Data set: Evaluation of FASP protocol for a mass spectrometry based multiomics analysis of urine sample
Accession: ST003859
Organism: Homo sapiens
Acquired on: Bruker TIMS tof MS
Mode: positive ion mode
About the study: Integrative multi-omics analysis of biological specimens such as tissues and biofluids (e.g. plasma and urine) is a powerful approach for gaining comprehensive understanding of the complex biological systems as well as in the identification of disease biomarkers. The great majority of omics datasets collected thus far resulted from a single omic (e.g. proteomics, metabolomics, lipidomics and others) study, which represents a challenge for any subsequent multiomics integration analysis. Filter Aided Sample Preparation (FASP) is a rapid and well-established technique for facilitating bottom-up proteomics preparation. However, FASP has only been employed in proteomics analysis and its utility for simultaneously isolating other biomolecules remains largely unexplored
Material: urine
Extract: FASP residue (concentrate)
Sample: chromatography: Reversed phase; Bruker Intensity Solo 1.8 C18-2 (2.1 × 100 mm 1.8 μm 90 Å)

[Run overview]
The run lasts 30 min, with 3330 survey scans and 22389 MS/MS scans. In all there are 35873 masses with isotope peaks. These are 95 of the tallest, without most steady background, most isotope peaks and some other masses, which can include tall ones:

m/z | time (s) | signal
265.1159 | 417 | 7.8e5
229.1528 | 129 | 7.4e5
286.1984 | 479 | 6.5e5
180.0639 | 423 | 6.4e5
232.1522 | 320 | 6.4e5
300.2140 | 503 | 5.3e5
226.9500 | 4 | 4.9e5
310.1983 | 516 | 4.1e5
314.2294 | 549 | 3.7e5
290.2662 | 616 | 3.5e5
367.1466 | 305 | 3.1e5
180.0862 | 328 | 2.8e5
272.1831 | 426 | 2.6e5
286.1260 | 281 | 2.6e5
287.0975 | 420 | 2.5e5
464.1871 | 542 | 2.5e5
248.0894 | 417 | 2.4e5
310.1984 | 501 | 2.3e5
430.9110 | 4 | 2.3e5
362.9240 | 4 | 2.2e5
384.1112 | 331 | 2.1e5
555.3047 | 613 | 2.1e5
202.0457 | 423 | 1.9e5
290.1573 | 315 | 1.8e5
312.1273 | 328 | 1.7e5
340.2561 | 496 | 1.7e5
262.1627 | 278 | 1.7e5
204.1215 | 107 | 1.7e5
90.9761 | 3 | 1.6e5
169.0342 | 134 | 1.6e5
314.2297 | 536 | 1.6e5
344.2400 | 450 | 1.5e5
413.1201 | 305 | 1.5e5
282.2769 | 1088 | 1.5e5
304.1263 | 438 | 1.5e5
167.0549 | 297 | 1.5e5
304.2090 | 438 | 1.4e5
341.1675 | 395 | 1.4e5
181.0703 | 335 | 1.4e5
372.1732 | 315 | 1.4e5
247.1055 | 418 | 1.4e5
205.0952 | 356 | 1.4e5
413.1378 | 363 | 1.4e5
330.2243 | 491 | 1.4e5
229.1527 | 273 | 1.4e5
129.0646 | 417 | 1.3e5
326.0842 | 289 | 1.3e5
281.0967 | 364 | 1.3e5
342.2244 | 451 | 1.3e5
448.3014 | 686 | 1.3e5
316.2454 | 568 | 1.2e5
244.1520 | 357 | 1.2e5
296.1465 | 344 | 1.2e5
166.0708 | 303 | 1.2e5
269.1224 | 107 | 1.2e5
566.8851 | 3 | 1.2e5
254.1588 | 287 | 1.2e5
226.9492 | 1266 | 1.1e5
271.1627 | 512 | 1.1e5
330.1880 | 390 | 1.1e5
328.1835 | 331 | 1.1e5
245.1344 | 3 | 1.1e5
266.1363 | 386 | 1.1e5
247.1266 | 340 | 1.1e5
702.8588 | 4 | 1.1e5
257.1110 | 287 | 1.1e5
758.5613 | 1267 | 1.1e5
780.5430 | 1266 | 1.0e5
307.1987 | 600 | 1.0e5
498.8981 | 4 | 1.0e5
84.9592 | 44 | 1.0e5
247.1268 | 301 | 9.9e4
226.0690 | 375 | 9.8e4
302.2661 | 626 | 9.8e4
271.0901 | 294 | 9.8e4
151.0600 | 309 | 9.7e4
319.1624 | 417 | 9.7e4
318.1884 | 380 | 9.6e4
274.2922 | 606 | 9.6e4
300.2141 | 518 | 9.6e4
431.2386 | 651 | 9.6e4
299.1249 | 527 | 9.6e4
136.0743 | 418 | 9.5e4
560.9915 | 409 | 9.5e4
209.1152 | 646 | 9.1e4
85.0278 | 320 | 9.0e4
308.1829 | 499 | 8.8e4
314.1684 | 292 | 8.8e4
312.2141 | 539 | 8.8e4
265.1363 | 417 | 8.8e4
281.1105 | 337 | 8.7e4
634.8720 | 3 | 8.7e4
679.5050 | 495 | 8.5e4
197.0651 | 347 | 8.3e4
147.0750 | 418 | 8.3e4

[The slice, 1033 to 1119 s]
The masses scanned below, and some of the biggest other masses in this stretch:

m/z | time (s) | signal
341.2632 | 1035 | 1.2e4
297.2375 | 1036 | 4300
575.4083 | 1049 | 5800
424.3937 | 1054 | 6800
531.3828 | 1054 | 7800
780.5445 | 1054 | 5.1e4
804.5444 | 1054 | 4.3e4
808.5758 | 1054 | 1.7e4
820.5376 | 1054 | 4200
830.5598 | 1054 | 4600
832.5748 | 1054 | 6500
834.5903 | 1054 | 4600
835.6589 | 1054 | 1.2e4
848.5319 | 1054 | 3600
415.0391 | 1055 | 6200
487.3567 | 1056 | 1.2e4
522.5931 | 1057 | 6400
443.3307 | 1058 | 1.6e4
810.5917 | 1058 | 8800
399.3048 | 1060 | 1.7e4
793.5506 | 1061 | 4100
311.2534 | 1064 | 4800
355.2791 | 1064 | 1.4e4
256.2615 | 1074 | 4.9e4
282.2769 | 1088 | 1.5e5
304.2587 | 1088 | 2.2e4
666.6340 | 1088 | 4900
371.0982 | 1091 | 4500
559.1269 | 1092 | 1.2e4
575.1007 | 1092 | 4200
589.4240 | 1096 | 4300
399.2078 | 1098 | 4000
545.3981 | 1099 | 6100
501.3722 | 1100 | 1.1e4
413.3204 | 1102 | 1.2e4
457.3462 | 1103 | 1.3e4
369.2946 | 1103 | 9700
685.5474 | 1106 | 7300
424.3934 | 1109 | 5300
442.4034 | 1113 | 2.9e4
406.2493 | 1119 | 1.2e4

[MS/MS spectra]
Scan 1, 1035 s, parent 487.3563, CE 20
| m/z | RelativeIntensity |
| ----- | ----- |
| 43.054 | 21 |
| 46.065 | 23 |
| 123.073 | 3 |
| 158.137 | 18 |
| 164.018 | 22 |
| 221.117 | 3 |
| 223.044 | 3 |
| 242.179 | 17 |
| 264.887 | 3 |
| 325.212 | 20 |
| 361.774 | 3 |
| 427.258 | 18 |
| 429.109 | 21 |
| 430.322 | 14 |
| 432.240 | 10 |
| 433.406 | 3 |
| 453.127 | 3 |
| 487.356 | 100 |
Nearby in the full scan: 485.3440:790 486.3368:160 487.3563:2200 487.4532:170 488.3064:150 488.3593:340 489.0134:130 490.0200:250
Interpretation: Low-mass fragments fit 46.065 C2H8N+, 43.054 C3H7+.

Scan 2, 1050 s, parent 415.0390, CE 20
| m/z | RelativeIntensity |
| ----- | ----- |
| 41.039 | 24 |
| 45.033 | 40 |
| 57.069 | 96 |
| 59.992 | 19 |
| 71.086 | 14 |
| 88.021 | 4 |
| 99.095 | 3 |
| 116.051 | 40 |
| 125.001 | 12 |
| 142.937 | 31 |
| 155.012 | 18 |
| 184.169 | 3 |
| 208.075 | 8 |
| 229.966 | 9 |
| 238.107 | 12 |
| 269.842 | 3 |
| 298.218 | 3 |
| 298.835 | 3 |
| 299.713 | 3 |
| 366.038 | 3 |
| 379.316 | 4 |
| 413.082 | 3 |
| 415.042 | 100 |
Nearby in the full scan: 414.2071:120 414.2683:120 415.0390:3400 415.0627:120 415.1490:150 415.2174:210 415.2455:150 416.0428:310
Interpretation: Low-mass fragments fit 57.069 C4H9+, 45.033 C2H5O+, 41.039 C3H5+.

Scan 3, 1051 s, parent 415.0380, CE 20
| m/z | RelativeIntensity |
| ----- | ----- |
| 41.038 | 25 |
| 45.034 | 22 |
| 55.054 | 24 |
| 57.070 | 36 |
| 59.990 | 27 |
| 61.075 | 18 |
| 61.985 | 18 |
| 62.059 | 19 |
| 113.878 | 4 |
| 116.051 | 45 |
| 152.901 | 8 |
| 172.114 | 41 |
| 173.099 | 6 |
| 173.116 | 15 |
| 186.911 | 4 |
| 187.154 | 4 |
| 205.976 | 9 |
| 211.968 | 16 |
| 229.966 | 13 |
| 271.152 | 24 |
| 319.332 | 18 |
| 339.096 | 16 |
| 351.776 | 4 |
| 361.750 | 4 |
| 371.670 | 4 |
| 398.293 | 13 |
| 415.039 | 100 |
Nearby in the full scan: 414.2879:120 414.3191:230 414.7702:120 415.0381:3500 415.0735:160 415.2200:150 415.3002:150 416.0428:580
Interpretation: Low-mass fragments fit 62.059 C2H8NO+, 57.070 C4H9+, 55.054 C4H7+, 41.038 C3H5+.

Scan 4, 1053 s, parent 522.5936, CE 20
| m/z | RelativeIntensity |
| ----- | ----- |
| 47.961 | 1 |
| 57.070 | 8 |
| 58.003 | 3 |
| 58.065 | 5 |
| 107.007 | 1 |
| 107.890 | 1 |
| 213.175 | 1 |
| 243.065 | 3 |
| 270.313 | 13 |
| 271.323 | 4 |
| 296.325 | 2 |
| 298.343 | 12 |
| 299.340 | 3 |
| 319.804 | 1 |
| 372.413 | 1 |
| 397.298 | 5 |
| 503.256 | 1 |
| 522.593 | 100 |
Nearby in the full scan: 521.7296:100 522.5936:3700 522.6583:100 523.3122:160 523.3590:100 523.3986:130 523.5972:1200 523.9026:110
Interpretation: Best ion formula, uncertain: C36H76N+. A better scan would help confirm this.

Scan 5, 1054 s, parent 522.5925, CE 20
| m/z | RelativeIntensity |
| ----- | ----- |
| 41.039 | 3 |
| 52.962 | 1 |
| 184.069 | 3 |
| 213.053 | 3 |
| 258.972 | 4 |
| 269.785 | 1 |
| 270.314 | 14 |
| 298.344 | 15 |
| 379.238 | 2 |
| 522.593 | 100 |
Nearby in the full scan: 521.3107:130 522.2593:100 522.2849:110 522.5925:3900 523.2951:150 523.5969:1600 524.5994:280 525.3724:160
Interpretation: Ion formula C36H76N+; adduct and structure open. Confidence 0.98.
Peak formulas, by exact mass:
  41.039: C3H5+
  270.314: C18H40N+
  298.344: C20H44N+
  522.593: precursor

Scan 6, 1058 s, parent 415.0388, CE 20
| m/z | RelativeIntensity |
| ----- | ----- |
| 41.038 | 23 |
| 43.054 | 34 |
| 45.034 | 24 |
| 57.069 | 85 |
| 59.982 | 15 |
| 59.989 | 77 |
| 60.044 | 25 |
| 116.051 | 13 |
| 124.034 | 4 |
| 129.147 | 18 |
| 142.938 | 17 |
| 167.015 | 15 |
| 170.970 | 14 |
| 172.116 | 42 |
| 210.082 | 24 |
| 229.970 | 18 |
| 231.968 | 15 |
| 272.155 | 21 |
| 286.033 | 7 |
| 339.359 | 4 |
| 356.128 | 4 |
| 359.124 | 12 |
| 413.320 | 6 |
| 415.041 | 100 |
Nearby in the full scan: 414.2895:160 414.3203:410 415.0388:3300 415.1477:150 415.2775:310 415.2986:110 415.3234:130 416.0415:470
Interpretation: Low-mass fragments fit 60.044 C2H6NO+, 57.069 C4H9+, 43.054 C3H7+, 41.038 C3H5+.

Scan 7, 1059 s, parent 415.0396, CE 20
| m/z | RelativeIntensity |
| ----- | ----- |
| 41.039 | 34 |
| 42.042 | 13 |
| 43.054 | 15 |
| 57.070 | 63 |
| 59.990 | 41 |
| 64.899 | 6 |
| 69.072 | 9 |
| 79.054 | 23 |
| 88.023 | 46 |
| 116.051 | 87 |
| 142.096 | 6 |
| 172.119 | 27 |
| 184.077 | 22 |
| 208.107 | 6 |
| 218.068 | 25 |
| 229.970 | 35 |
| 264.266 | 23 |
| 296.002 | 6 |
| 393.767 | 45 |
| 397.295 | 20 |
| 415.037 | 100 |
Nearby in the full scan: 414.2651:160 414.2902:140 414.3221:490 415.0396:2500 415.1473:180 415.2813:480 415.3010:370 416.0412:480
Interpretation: Low-mass fragments fit 142.096 C6H12N3O+, 79.054 C6H7+, 43.054 C3H7+.

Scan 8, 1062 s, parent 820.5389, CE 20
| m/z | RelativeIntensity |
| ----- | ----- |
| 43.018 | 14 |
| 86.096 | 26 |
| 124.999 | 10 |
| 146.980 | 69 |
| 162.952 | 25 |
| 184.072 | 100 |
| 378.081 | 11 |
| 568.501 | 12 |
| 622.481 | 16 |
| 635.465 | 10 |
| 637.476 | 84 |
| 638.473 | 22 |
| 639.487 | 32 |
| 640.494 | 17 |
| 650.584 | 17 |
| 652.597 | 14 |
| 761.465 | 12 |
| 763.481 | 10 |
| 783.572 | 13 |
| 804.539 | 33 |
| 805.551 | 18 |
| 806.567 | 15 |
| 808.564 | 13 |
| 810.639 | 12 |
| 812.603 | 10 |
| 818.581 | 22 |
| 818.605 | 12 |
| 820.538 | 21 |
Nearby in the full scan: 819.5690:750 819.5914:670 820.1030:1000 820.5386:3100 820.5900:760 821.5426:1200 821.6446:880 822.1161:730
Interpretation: Best ion formula, uncertain: C44H80NNaO9P+. Confidence 0.64. The spectrum may be mixed.
Peak formulas, by exact mass:
  43.018: C2H3O+
  86.096: C5H12N+
  146.980: C2H5NaO4P+
  568.501: C36H67NNaO2+
  638.473: C39H68NaO3P+•
  639.487: C41H68O3P+
  652.597: C42H79NNaO2+
  761.465: C41H71NaO9P+ (C3H9N lost)
  763.481: C41H73NaO9P+ (C3H7N lost)
  820.538: precursor

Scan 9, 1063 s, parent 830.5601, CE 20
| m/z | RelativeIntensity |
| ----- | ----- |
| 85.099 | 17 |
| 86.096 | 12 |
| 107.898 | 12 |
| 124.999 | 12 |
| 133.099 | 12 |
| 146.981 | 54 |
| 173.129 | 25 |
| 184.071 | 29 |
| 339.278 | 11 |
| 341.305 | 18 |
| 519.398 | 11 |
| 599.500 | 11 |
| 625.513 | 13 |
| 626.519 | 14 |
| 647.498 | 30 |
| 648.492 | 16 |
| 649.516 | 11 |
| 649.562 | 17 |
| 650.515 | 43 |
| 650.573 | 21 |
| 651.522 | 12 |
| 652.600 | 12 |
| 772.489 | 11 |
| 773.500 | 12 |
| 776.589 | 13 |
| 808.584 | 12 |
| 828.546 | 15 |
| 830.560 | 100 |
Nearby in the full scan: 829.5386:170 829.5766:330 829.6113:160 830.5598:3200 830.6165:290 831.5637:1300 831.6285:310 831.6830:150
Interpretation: Low-mass fragments fit 86.096 C5H12N+.

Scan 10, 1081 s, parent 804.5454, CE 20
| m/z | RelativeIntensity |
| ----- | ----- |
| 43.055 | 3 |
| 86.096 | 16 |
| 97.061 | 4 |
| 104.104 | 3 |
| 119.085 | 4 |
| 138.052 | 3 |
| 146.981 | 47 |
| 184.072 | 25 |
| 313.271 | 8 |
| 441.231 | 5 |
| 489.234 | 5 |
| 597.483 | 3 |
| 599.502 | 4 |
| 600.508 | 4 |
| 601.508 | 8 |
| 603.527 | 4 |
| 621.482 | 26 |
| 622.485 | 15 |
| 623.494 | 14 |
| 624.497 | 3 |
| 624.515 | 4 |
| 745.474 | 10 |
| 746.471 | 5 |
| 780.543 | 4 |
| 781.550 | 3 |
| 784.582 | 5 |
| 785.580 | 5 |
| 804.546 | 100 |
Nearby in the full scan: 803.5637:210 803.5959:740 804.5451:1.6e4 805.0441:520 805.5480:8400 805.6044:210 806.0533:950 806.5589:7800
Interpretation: Best ion formula, uncertain: C46H79NO8P+. Confidence 0.65. Likely class: Glycerophospholipids.
Peak formulas, by exact mass:
  43.055: C3H7+
  86.096: C5H12N+
  119.085: C9H11+
  184.072: C5H15NO4P+
  313.271: C19H37O3+
  597.483: C39H65O4+
  745.474: C43H70O8P+ (C3H9N lost)
  746.471: C42H69NO8P+ (C4H10 lost)
  804.546: precursor

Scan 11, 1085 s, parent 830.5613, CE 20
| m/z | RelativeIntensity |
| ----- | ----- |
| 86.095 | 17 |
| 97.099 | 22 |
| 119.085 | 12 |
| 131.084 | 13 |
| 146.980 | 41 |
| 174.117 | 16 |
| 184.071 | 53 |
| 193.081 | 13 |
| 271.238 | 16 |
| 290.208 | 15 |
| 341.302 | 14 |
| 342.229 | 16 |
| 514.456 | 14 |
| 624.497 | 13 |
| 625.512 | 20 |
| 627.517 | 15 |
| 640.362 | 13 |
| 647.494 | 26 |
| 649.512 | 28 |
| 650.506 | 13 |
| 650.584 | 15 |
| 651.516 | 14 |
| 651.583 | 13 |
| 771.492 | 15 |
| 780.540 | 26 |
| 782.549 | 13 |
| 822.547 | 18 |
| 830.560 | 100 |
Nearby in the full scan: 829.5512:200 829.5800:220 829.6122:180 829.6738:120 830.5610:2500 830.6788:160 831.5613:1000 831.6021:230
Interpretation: Losses from the precursor: C3H9N to 771.492. Low-mass fragments fit 119.085 C9H11+.

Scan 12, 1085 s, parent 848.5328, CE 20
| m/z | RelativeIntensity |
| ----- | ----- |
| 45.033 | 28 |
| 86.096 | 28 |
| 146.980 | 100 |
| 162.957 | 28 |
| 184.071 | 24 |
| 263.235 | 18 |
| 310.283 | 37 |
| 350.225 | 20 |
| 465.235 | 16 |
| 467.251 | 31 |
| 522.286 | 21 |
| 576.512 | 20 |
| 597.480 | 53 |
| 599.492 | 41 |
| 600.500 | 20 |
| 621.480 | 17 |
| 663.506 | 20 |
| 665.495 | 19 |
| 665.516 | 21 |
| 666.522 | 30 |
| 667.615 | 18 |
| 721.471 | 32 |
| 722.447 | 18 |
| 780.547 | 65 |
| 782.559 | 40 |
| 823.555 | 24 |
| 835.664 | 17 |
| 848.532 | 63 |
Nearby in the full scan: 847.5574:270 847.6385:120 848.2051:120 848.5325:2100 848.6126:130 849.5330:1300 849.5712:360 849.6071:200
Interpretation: Low-mass fragments fit 86.096 C5H12N+, 45.033 C2H5O+.

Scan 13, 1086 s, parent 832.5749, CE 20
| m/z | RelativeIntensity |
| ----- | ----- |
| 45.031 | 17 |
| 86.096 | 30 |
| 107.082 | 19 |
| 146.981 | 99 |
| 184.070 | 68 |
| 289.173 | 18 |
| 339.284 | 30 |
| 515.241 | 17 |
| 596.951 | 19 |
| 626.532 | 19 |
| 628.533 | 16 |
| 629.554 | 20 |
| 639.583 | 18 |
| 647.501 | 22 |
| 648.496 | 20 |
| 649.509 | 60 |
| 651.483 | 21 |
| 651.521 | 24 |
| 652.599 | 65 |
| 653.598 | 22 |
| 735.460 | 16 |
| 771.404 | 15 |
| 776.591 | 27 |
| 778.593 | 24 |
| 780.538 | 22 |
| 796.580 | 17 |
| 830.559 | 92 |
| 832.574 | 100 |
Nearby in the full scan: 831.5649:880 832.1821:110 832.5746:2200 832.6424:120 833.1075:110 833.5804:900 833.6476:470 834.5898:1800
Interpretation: Best ion formula, uncertain: C46H84NNaO8P+. A better scan would help confirm this. Confidence 0.72.
Peak formulas, by exact mass:
  86.096: C5H12N+
  146.981: C2H5NaO4P+
  339.284: C19H40NaO3+
  647.501: C43H67O4+
  651.483: C40H69NaO3P+
  652.599: C44H78NO2+
  832.574: precursor

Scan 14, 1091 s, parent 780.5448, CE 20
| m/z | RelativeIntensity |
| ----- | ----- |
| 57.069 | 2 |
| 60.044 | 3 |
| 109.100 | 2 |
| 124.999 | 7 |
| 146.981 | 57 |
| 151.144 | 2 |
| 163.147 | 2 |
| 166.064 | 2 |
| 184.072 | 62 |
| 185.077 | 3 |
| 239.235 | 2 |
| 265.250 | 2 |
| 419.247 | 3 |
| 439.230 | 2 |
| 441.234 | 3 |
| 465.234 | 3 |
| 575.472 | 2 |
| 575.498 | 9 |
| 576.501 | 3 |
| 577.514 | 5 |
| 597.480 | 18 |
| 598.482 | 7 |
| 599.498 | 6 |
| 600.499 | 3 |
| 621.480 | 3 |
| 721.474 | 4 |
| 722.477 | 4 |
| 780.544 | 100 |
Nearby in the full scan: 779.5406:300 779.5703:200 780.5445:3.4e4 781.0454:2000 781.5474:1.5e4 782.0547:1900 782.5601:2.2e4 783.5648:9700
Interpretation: Ion formula C42H80NNaO8P+; adduct and structure open. Confidence 0.98. Likely class: Glycerophospholipids. Another ion of the same compound would help confirm this.
Peak formulas, by exact mass:
  60.044: C2H6NO+
  109.100: C8H13+
  146.981: C2H5NaO4P+
  441.234: C21H39NaO6P+
  465.234: C23H39NaO6P+
  721.474: C39H71NaO8P+ (C3H9N lost)
  780.544: precursor

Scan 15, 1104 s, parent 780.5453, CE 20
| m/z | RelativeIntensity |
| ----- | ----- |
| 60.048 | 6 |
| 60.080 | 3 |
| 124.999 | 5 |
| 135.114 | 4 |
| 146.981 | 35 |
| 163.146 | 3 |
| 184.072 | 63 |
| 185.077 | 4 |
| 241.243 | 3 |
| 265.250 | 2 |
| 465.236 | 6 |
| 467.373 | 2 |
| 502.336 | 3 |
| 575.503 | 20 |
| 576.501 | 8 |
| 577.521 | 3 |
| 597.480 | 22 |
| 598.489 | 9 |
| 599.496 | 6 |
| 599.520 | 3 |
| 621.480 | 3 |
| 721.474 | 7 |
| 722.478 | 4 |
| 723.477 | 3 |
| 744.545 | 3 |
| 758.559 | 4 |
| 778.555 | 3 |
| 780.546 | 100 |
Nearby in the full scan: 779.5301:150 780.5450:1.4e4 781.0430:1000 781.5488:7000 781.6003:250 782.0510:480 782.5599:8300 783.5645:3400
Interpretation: Ion formula C42H80NNaO8P+; adduct and structure open. Confidence 0.96. Likely class: Glycerophospholipids. Another ion of the same compound would help confirm this.
Peak formulas, by exact mass:
  60.080: C3H10N+
  146.981: C2H5NaO4P+
  575.503: C40H65NO+•
  598.489: C33H70NNaO4P+
  599.496: C37H68NaO4+
  721.474: C39H71NaO8P+ (C3H9N lost)
  780.546: precursor

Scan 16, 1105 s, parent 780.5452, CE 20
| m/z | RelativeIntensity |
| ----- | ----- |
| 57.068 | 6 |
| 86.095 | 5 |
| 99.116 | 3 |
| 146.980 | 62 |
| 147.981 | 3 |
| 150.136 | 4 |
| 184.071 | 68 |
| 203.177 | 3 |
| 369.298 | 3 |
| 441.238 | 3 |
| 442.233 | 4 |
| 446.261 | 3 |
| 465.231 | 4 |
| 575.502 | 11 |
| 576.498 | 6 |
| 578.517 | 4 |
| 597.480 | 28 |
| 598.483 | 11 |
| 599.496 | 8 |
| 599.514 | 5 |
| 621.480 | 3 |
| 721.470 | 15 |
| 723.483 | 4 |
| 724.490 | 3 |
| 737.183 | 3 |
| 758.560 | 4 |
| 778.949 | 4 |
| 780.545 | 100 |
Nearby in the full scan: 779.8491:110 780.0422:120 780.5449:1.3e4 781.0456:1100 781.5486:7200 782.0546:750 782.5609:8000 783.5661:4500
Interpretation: Ion formula C42H80NNaO8P+; adduct and structure open. Confidence 0.98. Likely class: Glycerophospholipids. Another ion of the same compound would help confirm this.
Peak formulas, by exact mass:
  86.095: C5H12N+
  99.116: C7H15+
  146.980: C2H5NaO4P+
  203.177: C15H23+
  369.298: C22H41O4+
  441.238: C23H38O6P+
  442.233: C22H37NO6P+
  446.261: C20H42NNaO6P+
  575.502: C40H65NO+•
  599.496: C37H68NaO4+
  780.545: precursor

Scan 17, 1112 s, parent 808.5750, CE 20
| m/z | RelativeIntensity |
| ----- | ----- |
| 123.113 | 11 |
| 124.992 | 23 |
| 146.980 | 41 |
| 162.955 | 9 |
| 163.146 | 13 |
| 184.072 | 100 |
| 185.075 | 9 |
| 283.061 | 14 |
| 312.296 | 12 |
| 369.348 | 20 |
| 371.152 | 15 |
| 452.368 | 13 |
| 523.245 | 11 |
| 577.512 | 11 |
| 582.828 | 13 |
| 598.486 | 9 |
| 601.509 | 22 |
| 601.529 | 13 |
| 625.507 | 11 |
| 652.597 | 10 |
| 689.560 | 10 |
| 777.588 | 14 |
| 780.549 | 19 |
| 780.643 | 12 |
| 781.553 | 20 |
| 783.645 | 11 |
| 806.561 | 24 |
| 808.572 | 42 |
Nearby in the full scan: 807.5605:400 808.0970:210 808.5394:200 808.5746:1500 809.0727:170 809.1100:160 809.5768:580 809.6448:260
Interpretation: Ion formula C44H84NNaO8P+; adduct and structure open. Confidence 0.97. Likely class: Glycerophospholipids. Another ion of the same compound would help confirm this.
Peak formulas, by exact mass:
  146.980: C2H5NaO4P+
  369.348: C27H45+
  452.368: C25H51NNaO4+
  577.512: C35H70NaO4+
  652.597: C42H79NNaO2+
  689.560: C43H78O4P+
  808.572: precursor

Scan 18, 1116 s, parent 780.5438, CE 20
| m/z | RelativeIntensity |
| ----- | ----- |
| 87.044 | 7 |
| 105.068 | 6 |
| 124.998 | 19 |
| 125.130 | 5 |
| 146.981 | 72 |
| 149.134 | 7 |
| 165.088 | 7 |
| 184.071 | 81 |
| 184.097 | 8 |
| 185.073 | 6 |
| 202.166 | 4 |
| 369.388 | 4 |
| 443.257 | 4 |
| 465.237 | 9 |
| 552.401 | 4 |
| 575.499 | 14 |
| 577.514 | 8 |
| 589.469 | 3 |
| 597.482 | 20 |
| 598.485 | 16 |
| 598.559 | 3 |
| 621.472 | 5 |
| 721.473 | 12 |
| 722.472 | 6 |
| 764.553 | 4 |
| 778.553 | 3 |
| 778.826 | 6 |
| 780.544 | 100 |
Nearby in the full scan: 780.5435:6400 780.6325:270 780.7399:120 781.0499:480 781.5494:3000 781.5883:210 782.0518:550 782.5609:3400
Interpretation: Best ion formula, uncertain: C42H80NNaO8P+. Confidence 0.62. Likely class: Glycerophospholipids.
Peak formulas, by exact mass:
  87.044: C4H7O2+
  105.068: C8H9+
  146.981: C2H5NaO4P+
  165.088: C8H14NaO2+
  575.499: C37H67O4+
  721.473: C39H71NaO8P+ (C3H9N lost)
  780.544: precursor

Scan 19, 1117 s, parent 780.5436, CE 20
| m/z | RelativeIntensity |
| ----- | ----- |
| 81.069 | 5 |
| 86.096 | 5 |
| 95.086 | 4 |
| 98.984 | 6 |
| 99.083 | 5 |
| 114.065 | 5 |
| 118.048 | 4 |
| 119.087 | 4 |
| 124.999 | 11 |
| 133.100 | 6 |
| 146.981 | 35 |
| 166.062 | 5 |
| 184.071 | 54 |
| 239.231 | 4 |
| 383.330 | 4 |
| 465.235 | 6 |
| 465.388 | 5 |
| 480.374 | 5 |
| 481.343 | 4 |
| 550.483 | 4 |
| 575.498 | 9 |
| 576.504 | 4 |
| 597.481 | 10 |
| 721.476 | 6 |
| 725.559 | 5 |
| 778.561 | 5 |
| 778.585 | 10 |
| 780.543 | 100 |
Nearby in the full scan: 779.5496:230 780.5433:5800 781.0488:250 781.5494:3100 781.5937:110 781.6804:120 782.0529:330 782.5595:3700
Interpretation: Best ion formula, uncertain: C42H80NNaO8P+. Confidence 0.52. Likely class: Glycerophospholipids.
Peak formulas, by exact mass:
  81.069: C6H9+
  86.096: C5H12N+
  95.086: C7H11+
  118.048: C4H8NO3+
  133.100: C10H13+
  146.981: C2H5NaO4P+
  465.235: C23H39NaO6P+
  465.388: C27H54NaO4+
  780.543: precursor

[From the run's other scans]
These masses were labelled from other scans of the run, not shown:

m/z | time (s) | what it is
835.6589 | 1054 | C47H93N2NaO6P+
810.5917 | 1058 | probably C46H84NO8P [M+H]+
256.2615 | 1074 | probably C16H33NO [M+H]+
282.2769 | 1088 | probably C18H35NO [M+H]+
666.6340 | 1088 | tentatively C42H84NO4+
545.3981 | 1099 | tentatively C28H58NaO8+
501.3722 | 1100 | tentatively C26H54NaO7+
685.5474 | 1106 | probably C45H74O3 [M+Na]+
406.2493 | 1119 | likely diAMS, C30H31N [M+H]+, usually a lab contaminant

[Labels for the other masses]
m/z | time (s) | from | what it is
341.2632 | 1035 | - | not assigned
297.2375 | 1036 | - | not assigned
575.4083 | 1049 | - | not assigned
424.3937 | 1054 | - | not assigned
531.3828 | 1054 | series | probably an ethoxylated polymer, in a series 44.026 Da apart in neutral mass
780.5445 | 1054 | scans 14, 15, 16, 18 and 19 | probably C42H80NNaO8P+
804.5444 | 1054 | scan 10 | tentatively C46H79NO8P+
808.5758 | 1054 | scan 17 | probably C44H84NNaO8P+
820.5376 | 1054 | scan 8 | tentatively C44H80NNaO9P+ (the spectrum may be mixed)
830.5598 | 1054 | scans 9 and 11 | not assigned
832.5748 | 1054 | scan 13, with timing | probably [M+Na]+ of the molecule that gives 810.5917 (C46H84NO8P)
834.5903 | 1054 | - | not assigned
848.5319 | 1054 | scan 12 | not assigned
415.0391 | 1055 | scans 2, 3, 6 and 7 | not assigned
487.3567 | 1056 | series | probably an ethoxylated polymer, in a series 44.026 Da apart in neutral mass
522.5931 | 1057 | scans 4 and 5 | tentatively C36H76N+
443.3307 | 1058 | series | probably an ethoxylated polymer, in a series 44.026 Da apart in neutral mass
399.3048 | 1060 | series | probably an ethoxylated polymer, in a series 44.026 Da apart in neutral mass
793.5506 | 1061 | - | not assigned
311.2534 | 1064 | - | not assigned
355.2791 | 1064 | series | probably an ethoxylated polymer, in a series 44.026 Da apart in neutral mass
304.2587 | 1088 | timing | probably [M+Na]+ of the molecule that gives 282.2769 (C18H35NO)
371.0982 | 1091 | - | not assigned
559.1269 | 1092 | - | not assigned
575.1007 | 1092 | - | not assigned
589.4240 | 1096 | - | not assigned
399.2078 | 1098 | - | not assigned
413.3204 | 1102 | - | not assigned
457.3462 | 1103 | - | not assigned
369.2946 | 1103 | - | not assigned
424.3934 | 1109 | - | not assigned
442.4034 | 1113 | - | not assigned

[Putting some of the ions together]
- At 1058 s, 2 masses probably come from one molecule, C46H84NO8P: 810.5917 [M+H]+ and 832.5748 [M+Na]+.
- At 1088 s, 2 masses probably come from one molecule, C18H35NO: 282.2769 [M+H]+ and 304.2587 [M+Na]+.